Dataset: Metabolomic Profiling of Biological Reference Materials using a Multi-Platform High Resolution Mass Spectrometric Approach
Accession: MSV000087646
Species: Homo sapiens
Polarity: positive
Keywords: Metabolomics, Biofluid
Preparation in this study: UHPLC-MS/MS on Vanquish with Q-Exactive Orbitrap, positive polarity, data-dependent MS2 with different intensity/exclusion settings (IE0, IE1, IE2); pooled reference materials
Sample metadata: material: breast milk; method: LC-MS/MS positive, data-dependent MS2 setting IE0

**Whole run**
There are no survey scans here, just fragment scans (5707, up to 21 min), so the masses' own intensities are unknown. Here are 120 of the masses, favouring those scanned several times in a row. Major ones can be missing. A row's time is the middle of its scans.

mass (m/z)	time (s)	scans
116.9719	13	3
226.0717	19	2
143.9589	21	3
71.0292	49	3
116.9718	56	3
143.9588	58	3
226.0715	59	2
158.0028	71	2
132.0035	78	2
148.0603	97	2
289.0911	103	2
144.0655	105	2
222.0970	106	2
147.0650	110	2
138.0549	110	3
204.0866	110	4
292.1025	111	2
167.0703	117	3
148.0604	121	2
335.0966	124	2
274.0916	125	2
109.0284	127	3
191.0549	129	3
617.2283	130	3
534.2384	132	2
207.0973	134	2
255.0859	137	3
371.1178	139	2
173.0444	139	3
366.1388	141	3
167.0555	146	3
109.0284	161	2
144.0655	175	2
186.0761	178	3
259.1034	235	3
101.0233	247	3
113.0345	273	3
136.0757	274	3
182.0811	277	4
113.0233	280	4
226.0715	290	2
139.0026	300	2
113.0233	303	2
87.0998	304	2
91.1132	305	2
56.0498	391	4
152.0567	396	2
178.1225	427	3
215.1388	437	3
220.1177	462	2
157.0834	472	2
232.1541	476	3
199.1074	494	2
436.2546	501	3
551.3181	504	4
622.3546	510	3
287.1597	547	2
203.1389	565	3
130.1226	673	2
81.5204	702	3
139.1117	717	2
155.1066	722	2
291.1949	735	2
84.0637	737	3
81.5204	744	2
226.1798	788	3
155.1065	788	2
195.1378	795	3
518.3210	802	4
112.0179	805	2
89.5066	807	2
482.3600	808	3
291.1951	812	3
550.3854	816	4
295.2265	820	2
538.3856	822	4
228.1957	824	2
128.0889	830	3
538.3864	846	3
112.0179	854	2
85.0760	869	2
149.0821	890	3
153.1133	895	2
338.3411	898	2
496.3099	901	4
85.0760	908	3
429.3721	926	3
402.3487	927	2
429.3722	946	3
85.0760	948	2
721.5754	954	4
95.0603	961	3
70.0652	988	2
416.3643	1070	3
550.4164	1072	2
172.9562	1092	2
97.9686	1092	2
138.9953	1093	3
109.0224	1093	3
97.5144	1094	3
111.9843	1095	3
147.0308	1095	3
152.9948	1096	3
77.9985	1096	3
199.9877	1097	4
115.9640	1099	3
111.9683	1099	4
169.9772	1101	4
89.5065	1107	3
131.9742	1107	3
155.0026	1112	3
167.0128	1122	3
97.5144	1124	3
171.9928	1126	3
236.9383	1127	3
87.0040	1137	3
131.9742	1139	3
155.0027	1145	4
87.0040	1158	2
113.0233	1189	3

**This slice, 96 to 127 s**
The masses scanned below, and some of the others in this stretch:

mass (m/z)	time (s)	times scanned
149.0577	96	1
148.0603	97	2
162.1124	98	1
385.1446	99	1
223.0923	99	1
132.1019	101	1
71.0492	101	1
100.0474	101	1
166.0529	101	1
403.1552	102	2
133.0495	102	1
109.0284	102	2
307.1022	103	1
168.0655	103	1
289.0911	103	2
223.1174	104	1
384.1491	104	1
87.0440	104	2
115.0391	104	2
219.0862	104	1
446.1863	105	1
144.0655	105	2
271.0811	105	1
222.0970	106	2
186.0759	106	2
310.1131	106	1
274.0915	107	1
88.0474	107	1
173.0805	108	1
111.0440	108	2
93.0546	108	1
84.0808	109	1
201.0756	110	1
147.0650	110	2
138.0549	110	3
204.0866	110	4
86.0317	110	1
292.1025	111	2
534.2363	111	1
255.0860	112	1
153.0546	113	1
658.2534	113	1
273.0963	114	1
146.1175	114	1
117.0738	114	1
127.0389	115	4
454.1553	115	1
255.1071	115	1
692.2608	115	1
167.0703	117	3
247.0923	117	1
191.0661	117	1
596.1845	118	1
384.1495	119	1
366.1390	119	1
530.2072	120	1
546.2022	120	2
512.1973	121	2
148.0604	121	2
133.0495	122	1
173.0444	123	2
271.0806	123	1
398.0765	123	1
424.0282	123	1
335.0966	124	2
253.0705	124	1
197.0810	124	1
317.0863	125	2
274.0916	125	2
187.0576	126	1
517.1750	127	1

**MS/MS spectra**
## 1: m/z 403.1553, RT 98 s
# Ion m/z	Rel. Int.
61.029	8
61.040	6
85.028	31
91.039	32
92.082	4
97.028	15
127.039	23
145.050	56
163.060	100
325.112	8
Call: Best ion formula, uncertain: C13H27N2O12+. This ion alone may not settle the call.

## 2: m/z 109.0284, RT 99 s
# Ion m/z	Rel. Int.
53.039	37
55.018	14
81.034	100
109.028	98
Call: Composition C6H5O2+; not identified further.
Structure candidates, most likely first:
  1,4-benzoquinone, O=C1C=CC(=O)C=C1 as [M+H]+, p=27%
  5-Hydroxymethyl-2-furancarboxaldehyde, O=Cc1ccc(CO)o1 as [M+H-H2O]+, p=10%
  1,2-Benzoquinone, O=C1C=CC=CC1=O as [M+H]+, p=6%
  other, p=57%

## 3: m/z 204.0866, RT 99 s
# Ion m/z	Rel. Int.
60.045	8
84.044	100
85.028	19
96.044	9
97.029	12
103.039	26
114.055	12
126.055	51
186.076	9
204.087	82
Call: Composition C8H14NO5+; not identified further.

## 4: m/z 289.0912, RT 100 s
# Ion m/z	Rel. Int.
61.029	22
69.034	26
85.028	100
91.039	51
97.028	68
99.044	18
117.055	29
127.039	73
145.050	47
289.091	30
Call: Composition C12H17O8+; not identified further.

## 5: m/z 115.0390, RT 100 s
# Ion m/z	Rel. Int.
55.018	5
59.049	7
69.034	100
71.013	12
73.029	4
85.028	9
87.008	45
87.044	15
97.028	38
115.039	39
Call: Level 3: related to the [M+H]+ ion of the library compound, Cc1cc(O)c(C)o1, with +O -CH2 (+1.9793 Da). 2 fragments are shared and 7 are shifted. That gives C5H6O3 ([M+H]+). Treat the relationship as a lead only.

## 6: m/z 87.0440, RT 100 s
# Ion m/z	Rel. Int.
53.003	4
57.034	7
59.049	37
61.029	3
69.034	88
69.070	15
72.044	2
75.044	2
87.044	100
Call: Composition C4H7O2+; not identified further.

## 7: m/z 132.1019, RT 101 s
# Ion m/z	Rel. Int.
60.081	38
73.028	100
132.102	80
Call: Composition C6H14NO2+; not identified further. Likely class: Organonitrogen compounds.
Structure candidates for C6H14NO2 [M]+, most likely first:
  2-formyloxyethyl(trimethyl)azanium, C[N+](C)(C)CCOC=O, p=46%
  other, p=54%

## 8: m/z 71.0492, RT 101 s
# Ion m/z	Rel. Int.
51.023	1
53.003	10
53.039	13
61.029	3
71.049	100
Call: Best ion formula, uncertain: C4H7O+.
Structure candidates for C4H8O2 [M+H-H2O]+, most likely first:
  Ethyl acetate, CCOC(C)=O, p=18%
  butyrate, CCCC(=O)O, p=5%
  4-Hydroxy-2-butanone, CC(=O)CCO, p=4%
  isobutanoate, CC(C)C(=O)O, p=3%
  other, p=70%

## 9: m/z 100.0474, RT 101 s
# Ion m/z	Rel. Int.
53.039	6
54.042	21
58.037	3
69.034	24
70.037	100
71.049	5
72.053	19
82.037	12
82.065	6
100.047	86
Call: Composition C5H7O2+; not identified further. The selected precursor is its M+1 isotope peak.

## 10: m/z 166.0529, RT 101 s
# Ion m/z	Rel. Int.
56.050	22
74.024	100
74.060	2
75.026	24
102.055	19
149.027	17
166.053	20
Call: Methionine sulfoxide, C5H11NO3S, [M+H]+, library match (level 2). SMILES CS(=O)CCC(N)C(=O)O Isomers are not excluded.

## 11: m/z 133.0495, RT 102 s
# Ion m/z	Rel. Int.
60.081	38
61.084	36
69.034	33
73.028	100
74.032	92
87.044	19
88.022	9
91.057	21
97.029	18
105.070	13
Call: Composition C5H9O4+; not identified further.

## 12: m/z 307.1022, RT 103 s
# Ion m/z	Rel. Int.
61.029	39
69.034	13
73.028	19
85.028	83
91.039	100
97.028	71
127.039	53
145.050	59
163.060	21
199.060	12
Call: Composition C12H19O9+; not identified further.

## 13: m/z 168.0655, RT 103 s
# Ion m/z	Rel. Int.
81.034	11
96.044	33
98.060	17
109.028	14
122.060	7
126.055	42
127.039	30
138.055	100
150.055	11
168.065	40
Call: Level 3: related to the [M+H-2H2O]+ ion of N-acetylglucosamine, CC(O)=NC1C(O)OC(CO)C(O)C1O, with -H2O (-18.0106 Da). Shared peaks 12, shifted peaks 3. Ion formula C8H10NO3+. The scaffold is a hypothesis.

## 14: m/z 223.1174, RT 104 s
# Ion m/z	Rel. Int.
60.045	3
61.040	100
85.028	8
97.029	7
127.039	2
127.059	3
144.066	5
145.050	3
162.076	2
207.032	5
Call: Reads as siloxane background ion. This scan alone may not settle the call.

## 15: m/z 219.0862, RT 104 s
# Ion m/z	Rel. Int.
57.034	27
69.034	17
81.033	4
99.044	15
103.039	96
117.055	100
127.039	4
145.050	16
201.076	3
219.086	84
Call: Ion C9H15O6+, likely [M+H]+ of C9H14O6; structure open.

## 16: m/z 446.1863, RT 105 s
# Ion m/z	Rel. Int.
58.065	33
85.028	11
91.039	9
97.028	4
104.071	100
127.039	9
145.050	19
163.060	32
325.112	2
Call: Best ion formula, uncertain: C16H32NO13+.
Structure candidates, most likely first:
  O=C(O)CCCOC1OC(CO)C(OC2OC(CO)C(O)C(O)C2O)C(O)C1O as [M+NH4]+, p=16%
  CC(O)N(OCC1OC(OC2(CO)OC(CO)C(O)C2O)C(O)C(O)C1O)C(C)O as [M+H]+, p=14%
  OCCN(CCO)OCC1OC(OC2(CO)OC(CO)C(O)C2O)C(O)C(O)C1O as [M+H]+, p=12%
  CC(C)OC(=O)OC1OC(CO)C(OC2OC(CO)C(O)C(O)C2O)C(O)C1O as [M+NH4]+, p=4%
  other, p=54%

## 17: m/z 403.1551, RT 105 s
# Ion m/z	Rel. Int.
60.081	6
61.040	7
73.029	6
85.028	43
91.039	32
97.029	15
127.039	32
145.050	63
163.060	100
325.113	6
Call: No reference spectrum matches. Formula: undetermined. Low-mass fragments fit 163.060 C6H11O5+, 145.050 C6H9O4+, 127.039 C6H7O3+, 91.039 C3H7O3+, 85.028 C4H5O2+.

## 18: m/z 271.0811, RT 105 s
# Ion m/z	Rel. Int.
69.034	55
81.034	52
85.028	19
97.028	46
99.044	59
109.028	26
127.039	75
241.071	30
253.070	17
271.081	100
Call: Composition C12H15O7+; not identified further.

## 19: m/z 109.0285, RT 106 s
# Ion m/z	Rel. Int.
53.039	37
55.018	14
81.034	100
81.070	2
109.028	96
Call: Composition C6H5O2+; not identified further.
Structure candidates, most likely first:
  1,4-benzoquinone, O=C1C=CC(=O)C=C1 as [M+H]+, p=27%
  5-Hydroxymethyl-2-furancarboxaldehyde, O=Cc1ccc(CO)o1 as [M+H-H2O]+, p=10%
  1,2-Benzoquinone, O=C1C=CC=CC1=O as [M+H]+, p=6%
  other, p=57%

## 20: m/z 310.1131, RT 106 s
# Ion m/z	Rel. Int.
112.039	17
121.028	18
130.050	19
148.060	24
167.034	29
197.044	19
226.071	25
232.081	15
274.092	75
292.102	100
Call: [M+H]+ of C11H19NO9; best candidate, uncertain: N-acetylneuraminate, CC(=O)NC1C(O)CC(O)(C(=O)O)OC1C(O)C(O)CO.
Structure candidates for C11H19NO9 [M+H]+, most likely first:
  N-acetylneuraminate, CC(=O)NC1C(O)CC(O)(C(=O)O)OC1C(O)C(O)CO, p=62%
  Aceneuramic acid, CC(=O)NC(C(O)CC(=O)C(=O)O)C(O)C(O)C(O)CO, p=8%
  CC(=O)NC(C(O)C(O)CO)C1OC(O)(C(=O)O)CC1O, p=4%
  CC(=O)NC1C(O)CC2(OC1C(O)C(O)CO)OC2(O)O, p=3%
  other, p=23%

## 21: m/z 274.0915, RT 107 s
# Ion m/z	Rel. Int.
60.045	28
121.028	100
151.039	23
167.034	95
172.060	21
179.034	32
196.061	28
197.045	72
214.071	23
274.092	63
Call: Appears at about the same time as scan 20, and the two masses fit one molecule, C11H19NO9, as [M+H]+ there and [M+H-2H2O]+ here. That would make the ion C11H16NO7+.

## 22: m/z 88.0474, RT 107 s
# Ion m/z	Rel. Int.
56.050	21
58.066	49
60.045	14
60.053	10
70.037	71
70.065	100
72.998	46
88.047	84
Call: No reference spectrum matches. Formula: undetermined. Neutral losses: H2O to 70.037.

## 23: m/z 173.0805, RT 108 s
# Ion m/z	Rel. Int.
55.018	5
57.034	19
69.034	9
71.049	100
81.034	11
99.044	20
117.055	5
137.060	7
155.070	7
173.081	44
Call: Composition C8H13O4+; not identified further.

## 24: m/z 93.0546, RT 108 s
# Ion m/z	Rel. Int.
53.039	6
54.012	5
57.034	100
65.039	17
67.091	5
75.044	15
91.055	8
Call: [M+H]+ of C3H8O3; best candidate, uncertain: Glycerol, OCC(O)CO.
Structure candidates for C3H8O3 [M+H]+, most likely first:
  Glycerol, OCC(O)CO, p=62%
  propane-1,1,2-triol, CC(O)C(O)O, p=7%
  propane-1,2,2-triol, CC(O)(O)CO, p=4%
  other, p=27%

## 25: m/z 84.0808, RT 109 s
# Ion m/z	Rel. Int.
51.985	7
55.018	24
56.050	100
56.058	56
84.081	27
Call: Ion C5H10N+, likely [M+H]+ of C5H9N; structure open.
Structure candidates for C5H9N [M+H]+, most likely first:
  Pentanenitrile, CCCCC#N, p=31%
  2-Methylbutyronitrile, CCC(C)C#N, p=7%
  1-methyl-1-azaspiro[2.2]pentane, CN1CC12CC2, p=3%
  other, p=59%

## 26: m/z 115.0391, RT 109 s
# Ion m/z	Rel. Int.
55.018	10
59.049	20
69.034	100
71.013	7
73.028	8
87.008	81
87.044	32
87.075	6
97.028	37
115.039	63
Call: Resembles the [M+H]+ spectrum of 4-Hydroxy-6-methyl-2-pyrone (Cc1cc(O)cc(=O)o1, m/z 127.0390); the precursor differs by -C. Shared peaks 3, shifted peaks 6. Ion C5H7O3+, neutral C5H6O3. The formula is firmer than the structure.

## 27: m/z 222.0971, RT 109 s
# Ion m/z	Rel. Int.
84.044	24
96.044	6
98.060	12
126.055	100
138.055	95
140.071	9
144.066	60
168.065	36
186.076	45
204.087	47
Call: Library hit: N-acetylglucosamine; C8H15NO6; [M+H]+; C1(O)C(O)C(CO)OC(O)C1N=C(C)O. The isomer N-Acetyl-D-Mannosamine (CC(=O)NC(C=O)C(O)C(O)C(O)CO) fits about as well.

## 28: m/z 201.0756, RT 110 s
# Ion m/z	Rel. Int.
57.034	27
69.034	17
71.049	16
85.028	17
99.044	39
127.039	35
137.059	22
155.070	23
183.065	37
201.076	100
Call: Composition C9H13O5+; not identified further.

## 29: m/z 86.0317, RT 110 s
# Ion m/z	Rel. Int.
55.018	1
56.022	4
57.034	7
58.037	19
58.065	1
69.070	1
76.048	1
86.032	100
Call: Composition C4H5O2+; not identified further. The selected precursor is its M+1 isotope peak.

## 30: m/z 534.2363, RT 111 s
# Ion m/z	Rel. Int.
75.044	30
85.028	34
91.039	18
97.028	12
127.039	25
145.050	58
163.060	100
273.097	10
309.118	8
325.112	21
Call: Ion C20H40NO15+, likely [M+NH4]+ of C20H36O15; structure open.

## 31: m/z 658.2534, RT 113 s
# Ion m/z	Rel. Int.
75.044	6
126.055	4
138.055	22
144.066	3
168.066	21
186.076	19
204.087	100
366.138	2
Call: Glycan Le-Y Tetra, CC(=O)NC1C(O)OC(CO)C(OC2OC(CO)C(O)C(O)C2OC2OC(C)C(O)C(O)C2O)C1OC1OC(C)C(O)C(O)C1O or a close isomer (C26H45NO19, [M+H-H2O]+).

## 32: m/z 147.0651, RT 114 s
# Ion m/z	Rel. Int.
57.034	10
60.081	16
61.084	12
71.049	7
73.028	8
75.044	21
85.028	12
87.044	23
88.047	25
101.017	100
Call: Ion C6H11O4+, likely [M+H]+ of C6H10O4; structure open.

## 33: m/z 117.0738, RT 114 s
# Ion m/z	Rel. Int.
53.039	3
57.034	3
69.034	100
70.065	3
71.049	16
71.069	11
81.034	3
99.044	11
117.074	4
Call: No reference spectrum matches. Formula: undetermined. Neutral losses: CH2O2 to 71.069.

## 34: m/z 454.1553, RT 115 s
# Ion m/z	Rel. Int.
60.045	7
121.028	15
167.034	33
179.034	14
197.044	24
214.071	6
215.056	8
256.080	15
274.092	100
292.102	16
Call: Composition C17H28NO13+; not identified further.

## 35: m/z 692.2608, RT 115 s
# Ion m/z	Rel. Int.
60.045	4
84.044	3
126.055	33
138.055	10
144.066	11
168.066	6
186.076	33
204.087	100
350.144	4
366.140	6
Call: [M+H]+ of C26H45NO20; a weak lead is alpha-Galp-(1->4)-[alpha-Fucp-(1->2)]-Galp-(1->4)-GlcpNAc, CC(=O)NC1C(O)OC(CO)C(OC2OC(CO)C(OC3OC(CO)C(O)C(O)C3O)C(O)C2OC2OC(C)C(O)C(O)C2O)C1O or something close to it.

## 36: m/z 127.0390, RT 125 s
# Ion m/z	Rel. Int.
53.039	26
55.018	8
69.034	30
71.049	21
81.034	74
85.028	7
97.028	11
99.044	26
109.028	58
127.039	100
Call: Composition C6H7O3+; not identified further.

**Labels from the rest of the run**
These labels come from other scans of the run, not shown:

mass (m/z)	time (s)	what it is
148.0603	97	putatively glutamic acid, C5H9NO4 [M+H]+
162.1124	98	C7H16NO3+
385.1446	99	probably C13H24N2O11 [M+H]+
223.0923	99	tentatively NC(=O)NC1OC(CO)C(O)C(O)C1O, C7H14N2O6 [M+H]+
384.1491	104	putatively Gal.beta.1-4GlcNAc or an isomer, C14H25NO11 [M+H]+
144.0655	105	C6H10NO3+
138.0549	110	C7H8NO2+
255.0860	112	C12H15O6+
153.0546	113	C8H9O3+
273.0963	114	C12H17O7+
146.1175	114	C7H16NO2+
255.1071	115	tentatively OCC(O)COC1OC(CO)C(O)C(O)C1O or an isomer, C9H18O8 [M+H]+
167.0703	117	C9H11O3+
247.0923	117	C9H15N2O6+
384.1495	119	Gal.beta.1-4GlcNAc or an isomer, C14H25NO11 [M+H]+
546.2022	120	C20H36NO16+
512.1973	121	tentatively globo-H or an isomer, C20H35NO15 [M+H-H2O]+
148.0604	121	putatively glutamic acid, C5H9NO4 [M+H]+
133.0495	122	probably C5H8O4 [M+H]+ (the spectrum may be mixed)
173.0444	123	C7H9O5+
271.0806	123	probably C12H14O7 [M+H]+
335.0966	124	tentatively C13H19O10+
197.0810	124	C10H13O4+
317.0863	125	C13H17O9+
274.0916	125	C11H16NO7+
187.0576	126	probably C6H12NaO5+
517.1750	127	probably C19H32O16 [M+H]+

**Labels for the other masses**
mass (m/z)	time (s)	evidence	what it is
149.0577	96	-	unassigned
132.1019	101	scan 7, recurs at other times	C6H14NO2+ (perhaps background, or a peak's tail)
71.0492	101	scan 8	tentatively C4H7O+
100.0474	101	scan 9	perhaps an isotope peak of C5H7O2+
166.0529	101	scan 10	putatively Methionine sulfoxide, C5H11NO3S [M+H]+
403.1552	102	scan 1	tentatively C13H27N2O12+
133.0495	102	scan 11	probably C5H9O4+
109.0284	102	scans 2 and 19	C6H5O2+
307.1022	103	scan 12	C12H19O9+
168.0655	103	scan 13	C8H10NO3+
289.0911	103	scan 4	C12H17O8+
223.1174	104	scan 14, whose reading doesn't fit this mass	unassigned
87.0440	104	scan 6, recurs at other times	C4H7O2+ (perhaps background, or a peak's tail)
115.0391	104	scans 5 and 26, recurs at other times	probably C5H6O3 [M+H]+ (perhaps background, or a peak's tail)
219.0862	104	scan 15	probably C9H14O6 [M+H]+
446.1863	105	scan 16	tentatively C16H32NO13+
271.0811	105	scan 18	C12H15O7+
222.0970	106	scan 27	putatively N-acetylglucosamine or an isomer, C8H15NO6 [M+H]+
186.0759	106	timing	probably [M+H-2H2O]+ of the molecule that gives 222.0970 (putatively N-acetylglucosamine or an isomer)
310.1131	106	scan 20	tentatively N-acetylneuraminate, C11H19NO9 [M+H]+
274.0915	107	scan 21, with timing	probably [M+H-2H2O]+ of the molecule that gives 310.1131 (tentatively N-acetylneuraminate)
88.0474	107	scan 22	unassigned
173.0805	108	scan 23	C8H13O4+
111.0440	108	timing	probably [M+H-2H2O]+ of the molecule that gives 147.0650 (C6H10O4)
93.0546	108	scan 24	tentatively Glycerol, C3H8O3 [M+H]+
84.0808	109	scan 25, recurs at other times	probably C5H9N [M+H]+ (perhaps background, or a peak's tail)
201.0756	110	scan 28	C9H13O5+
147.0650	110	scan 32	probably C6H10O4 [M+H]+
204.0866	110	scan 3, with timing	probably [M+H-H2O]+ of the molecule that gives 222.0970 (putatively N-acetylglucosamine or an isomer)
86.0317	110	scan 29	perhaps an isotope peak of C4H5O2+
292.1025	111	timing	probably [M+H-H2O]+ of the molecule that gives 310.1131 (tentatively N-acetylneuraminate)
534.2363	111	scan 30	probably C20H36O15 [M+NH4]+
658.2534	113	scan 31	Glycan Le-Y Tetra or an isomer, C26H45NO19 [M+H-H2O]+
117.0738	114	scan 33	unassigned
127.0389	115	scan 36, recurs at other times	C6H7O3+ (perhaps background, or a peak's tail)
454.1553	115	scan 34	C17H28NO13+
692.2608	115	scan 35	tentatively alpha-Galp-(1->4)-[alpha-Fucp-(1->2)]-Galp-(1->4)-GlcpNAc or an isomer, C26H45NO20 [M+H]+
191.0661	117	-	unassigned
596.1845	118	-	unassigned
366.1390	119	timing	probably [M+H-H2O]+ of the molecule that gives 384.1495 (Gal.beta.1-4GlcNAc or an isomer)
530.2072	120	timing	probably [M+H]+ of the molecule that gives 512.1973 (tentatively globo-H or an isomer)
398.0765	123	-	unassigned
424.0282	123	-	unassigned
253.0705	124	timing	probably [M+H-H2O]+ of the molecule that gives 271.0806 (C12H14O7)

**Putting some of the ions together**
- At 106 s, 3 masses probably come from one molecule, putatively N-acetylglucosamine or an isomer (C8H15NO6): 222.0970 [M+H]+, 204.0866 [M+H-H2O]+ and 186.0759 [M+H-2H2O]+.
- At 106 s, 3 masses probably come from one molecule, tentatively N-acetylneuraminate (C11H19NO9): 310.1131 [M+H]+, 292.1025 [M+H-H2O]+ and 274.0915 [M+H-2H2O]+.
- At 110 s, 2 masses probably come from one molecule, C6H10O4: 147.0650 [M+H]+ and 111.0440 [M+H-2H2O]+.
- At 119 s, 2 masses probably come from one molecule, Gal.beta.1-4GlcNAc or an isomer (C14H25NO11): 384.1495 [M+H]+ and 366.1390 [M+H-H2O]+.
- At 121 s, 2 masses probably come from one molecule, tentatively globo-H or an isomer (C20H35NO15): 512.1973 [M+H-H2O]+ and 530.2072 [M+H]+.
- At 123 s, 2 masses probably come from one molecule, C12H14O7: 271.0806 [M+H]+ and 253.0705 [M+H-H2O]+.